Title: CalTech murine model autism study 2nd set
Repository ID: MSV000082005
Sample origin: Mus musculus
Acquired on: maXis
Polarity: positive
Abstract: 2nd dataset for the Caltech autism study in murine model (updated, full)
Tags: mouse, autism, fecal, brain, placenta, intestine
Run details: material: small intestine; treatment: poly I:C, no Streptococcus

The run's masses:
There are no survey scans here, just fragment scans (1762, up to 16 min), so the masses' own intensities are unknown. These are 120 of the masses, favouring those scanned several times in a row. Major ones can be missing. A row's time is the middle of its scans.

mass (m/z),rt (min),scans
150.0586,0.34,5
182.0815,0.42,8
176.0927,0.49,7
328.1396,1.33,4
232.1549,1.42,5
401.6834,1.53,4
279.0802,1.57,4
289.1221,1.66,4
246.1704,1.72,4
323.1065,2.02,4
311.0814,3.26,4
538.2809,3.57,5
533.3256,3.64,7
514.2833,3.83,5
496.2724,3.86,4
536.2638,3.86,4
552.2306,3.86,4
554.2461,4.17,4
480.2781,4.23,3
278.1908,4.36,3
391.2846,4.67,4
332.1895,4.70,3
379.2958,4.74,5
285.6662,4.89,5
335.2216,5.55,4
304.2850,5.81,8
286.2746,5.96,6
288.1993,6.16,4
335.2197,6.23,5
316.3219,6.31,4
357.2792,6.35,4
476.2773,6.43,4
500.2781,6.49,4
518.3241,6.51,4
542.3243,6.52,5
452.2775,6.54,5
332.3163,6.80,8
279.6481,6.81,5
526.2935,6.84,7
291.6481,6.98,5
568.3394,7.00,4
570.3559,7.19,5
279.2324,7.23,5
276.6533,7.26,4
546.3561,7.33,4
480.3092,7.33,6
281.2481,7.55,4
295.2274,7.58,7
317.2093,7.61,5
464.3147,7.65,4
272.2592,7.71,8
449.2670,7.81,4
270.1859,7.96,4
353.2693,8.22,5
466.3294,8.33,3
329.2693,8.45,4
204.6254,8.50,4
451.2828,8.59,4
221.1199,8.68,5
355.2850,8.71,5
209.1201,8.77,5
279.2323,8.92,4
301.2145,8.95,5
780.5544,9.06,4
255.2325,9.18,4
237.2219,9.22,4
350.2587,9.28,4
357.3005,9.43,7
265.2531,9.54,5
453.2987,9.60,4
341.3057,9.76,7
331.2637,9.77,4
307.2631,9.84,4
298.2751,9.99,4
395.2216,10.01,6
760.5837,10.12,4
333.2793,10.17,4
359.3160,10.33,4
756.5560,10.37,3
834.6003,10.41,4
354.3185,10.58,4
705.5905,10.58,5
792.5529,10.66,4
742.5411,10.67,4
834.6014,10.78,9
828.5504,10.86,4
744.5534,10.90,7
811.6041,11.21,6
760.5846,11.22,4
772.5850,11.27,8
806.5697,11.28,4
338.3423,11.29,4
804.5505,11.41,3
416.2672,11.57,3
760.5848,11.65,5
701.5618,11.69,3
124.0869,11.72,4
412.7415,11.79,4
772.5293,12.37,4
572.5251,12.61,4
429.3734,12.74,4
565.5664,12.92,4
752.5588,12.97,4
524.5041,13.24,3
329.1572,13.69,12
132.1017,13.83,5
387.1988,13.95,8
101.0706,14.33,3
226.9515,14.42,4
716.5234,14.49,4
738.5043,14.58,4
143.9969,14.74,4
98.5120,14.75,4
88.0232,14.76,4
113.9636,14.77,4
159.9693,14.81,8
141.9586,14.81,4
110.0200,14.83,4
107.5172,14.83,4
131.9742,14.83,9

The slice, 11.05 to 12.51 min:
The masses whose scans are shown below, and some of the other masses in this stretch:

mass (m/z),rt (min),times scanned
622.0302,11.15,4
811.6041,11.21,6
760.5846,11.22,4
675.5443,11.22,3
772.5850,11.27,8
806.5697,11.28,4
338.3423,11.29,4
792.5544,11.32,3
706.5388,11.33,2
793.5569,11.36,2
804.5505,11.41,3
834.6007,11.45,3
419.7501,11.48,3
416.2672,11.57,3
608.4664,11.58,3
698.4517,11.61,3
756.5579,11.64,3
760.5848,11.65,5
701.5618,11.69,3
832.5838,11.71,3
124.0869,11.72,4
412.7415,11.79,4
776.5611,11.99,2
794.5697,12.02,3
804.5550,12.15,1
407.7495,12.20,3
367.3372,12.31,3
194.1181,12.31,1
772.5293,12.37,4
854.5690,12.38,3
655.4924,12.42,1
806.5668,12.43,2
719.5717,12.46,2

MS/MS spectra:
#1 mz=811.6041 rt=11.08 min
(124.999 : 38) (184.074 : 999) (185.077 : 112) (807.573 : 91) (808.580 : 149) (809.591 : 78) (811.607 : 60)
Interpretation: [M+H]+ of PC 38:4, C46H84NO8P. The selected precursor is its M+1 isotope peak.

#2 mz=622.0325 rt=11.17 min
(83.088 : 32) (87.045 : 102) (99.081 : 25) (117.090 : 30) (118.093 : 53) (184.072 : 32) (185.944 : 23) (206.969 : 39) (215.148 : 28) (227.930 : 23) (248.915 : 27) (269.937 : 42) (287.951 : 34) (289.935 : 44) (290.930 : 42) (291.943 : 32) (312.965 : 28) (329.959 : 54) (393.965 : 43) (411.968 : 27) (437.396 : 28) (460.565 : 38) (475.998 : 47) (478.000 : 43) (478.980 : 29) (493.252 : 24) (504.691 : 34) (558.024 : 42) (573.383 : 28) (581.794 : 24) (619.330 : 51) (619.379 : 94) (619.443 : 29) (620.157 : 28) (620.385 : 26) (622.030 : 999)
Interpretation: By mass alone: 99.081 C6H11O+, 87.045 C4H7O2+.

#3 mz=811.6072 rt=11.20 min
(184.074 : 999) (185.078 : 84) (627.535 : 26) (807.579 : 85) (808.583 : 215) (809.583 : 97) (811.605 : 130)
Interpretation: Probably PC 38:4, C46H84NO8P, as [M+H]+. The selected precursor is its M+1 isotope peak.

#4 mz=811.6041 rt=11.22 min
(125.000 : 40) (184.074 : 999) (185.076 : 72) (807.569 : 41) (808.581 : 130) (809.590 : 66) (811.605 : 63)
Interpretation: [M+H]+ of PC 38:4, C46H84NO8P. The selected precursor is its M+1 isotope peak.

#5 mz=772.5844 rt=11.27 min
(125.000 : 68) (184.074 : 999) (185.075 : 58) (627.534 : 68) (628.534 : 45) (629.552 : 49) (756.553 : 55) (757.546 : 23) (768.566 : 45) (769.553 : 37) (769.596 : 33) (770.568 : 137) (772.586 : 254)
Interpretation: Ion formula C43H83NO8P+; adduct and structure open. Class: Glycerophospholipids.
Fragment ions: 125.000: C2H6O4P+; 184.074: C5H15NO4P+; 627.534: C41H71O4+; 629.552: C41H73O4+; 756.553: C42H79NO8P+ (CH4 lost); 772.586: precursor

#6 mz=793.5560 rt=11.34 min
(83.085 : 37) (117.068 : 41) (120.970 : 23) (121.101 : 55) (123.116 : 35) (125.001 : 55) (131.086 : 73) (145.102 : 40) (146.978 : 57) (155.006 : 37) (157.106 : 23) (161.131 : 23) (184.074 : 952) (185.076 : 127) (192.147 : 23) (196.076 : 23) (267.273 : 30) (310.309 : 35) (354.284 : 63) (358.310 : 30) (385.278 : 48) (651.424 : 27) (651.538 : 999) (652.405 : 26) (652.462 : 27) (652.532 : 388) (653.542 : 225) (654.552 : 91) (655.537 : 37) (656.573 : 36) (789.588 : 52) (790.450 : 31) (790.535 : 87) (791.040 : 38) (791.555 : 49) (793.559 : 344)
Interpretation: Ion formula probably C45H79NO8P+. The selected precursor is its M+1 isotope peak.

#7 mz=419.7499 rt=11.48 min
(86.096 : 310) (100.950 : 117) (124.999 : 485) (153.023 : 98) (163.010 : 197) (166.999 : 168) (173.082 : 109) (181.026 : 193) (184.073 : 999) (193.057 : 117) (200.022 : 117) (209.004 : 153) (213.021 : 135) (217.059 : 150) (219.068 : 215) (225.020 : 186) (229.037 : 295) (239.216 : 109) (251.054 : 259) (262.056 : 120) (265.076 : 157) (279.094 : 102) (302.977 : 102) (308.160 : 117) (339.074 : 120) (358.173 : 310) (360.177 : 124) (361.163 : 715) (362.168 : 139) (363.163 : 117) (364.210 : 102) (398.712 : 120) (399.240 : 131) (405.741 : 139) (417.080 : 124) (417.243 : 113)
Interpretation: By mass alone: 173.082 C9H9N4+, 86.096 C5H12N+.

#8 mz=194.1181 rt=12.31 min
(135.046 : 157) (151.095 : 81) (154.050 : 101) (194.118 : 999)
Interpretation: Ion formula C11H16NO2+; adduct and structure open. A better scan would help confirm this.

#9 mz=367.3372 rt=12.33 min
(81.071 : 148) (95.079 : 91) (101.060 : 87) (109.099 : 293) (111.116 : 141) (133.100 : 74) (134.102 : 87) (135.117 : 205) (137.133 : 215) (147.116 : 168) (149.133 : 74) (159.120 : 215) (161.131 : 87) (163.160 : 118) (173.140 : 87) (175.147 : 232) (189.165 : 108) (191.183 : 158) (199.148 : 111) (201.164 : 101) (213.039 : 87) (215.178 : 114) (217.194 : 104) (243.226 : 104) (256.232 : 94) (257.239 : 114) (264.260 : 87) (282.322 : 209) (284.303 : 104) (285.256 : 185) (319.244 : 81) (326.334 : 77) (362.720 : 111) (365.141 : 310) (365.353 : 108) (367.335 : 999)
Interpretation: By mass alone: 135.117 C10H15+.

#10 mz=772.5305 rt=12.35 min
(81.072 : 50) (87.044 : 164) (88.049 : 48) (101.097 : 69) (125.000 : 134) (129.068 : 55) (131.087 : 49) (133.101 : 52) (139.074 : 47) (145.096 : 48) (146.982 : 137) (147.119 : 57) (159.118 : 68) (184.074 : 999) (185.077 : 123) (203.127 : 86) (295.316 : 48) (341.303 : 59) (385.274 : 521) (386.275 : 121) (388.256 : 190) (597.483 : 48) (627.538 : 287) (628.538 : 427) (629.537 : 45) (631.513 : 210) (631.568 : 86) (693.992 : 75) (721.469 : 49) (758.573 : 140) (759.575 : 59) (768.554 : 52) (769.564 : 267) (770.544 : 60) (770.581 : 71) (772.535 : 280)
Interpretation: Ion formula C45H75NO7P+; adduct and structure open. Class: Glycerophospholipids. A better scan would help confirm this.
Fragment ions: 87.044: C4H7O2+; 101.097: C6H13O+; 125.000: C2H6O4P+; 133.101: C10H13+; 159.118: C12H15+; 184.074: C5H15NO4P+; 385.274: C25H37O3+; 627.538: C44H69NO+•; 772.535: precursor

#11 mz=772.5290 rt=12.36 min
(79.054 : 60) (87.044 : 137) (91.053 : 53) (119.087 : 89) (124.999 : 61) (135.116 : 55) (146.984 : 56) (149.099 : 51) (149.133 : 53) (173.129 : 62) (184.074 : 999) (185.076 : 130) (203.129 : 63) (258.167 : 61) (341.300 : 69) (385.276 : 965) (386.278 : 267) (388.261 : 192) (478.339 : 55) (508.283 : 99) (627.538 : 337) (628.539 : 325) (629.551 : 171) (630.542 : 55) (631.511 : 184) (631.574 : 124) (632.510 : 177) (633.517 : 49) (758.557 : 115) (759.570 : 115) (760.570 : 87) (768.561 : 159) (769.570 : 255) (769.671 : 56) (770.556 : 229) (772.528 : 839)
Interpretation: Ion formula probably C45H75NO7P+. Class: Glycerophospholipids.
Fragment ions: 79.054: C6H7+; 87.044: C4H7O2+; 124.999: C2H6O4P+; 135.116: C10H15+; 146.984: C4H4O4P+; 149.133: C11H17+; 184.074: C5H15NO4P+; 385.276: C28H35N+•; 388.261: C20H39NO4P+; 508.283: C27H43NO6P+; 627.538: C44H69NO+•; 629.551: C41H73O4+; 631.511: C43H67O3+; 772.528: precursor

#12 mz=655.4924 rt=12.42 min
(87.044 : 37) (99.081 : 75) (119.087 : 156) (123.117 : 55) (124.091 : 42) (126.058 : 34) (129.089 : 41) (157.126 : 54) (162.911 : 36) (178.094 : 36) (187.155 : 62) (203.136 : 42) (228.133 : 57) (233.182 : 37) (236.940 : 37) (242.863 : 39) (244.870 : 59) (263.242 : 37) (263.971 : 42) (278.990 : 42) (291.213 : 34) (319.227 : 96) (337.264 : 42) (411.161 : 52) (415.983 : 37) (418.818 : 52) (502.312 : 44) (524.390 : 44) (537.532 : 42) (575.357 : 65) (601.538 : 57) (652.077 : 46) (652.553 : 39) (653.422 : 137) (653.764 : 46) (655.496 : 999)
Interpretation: By mass alone: 123.117 C9H15+, 99.081 C6H11O+, 87.044 C4H7O2+.

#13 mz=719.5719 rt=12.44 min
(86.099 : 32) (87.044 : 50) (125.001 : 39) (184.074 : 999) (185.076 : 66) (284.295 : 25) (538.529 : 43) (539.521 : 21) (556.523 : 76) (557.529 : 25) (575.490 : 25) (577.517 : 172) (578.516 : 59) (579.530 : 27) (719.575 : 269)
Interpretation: Ion C39H80N2O7P+, likely [M+H]+ of C39H79N2O7P; structure open.
Fragment ions: 87.044: C4H7O2+; 184.074: C5H15NO4P+; 578.516: C36H68NO4+; 719.575: precursor

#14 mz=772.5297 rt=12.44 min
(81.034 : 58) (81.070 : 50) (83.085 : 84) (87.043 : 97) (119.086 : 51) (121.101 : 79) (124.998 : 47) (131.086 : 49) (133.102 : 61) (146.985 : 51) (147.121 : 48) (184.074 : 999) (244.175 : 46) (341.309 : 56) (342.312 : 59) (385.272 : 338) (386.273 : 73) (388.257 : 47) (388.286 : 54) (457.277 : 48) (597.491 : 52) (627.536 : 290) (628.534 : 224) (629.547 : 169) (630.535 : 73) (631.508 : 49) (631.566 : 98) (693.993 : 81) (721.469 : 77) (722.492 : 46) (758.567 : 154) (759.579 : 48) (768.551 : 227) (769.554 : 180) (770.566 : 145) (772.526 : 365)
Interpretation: Ion formula probably C45H75NO7P+. Class: Glycerophospholipids.
Fragment ions: 81.034: C5H5O+; 81.070: C6H9+; 83.085: C6H11+; 87.043: C4H7O2+; 119.086: C9H11+; 121.101: C9H13+; 131.086: C10H11+; 146.985: C4H4O4P+; 184.074: C5H15NO4P+; 388.286: C24H38NO3+; 627.536: C41H71O4+; 631.508: C43H67O3+; 722.492: C44H69NO5P+; 772.526: precursor

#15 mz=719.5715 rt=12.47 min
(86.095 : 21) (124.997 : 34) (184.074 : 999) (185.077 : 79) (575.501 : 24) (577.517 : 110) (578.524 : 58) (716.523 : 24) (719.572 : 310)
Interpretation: Ion C39H80N2O7P+, likely [M+H]+ of C39H79N2O7P; structure open.
Fragment ions: 184.074: C5H15NO4P+; 719.572: precursor

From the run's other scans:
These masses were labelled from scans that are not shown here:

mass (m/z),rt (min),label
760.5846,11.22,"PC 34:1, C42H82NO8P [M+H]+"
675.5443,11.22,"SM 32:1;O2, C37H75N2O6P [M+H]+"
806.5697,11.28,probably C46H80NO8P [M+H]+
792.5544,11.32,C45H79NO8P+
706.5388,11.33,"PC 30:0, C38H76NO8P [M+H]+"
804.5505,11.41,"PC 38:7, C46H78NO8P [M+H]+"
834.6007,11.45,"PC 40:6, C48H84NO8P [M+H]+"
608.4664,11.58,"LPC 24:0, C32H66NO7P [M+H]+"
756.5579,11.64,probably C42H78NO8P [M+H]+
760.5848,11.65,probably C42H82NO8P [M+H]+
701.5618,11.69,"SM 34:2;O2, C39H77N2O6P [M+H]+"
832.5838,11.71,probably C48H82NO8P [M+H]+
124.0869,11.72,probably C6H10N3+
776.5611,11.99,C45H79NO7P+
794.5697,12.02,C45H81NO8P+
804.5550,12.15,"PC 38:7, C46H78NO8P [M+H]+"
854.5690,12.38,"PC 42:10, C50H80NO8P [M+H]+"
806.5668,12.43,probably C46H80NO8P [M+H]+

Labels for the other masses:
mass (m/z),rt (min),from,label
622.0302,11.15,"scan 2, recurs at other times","unlabelled (perhaps background, or a peak's tail)"
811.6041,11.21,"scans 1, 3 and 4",perhaps an isotope peak of C46H85NO8P+
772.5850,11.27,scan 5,C43H83NO8P+
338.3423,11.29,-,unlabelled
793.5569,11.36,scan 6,perhaps an isotope peak of C45H79NO8P+
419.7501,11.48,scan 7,unlabelled
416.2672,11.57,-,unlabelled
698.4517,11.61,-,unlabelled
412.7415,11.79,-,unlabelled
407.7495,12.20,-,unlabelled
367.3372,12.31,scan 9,unlabelled
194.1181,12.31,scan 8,probably C11H16NO2+
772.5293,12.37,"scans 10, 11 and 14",probably C45H75NO7P+
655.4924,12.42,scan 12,unlabelled
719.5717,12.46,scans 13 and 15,probably C39H79N2O7P [M+H]+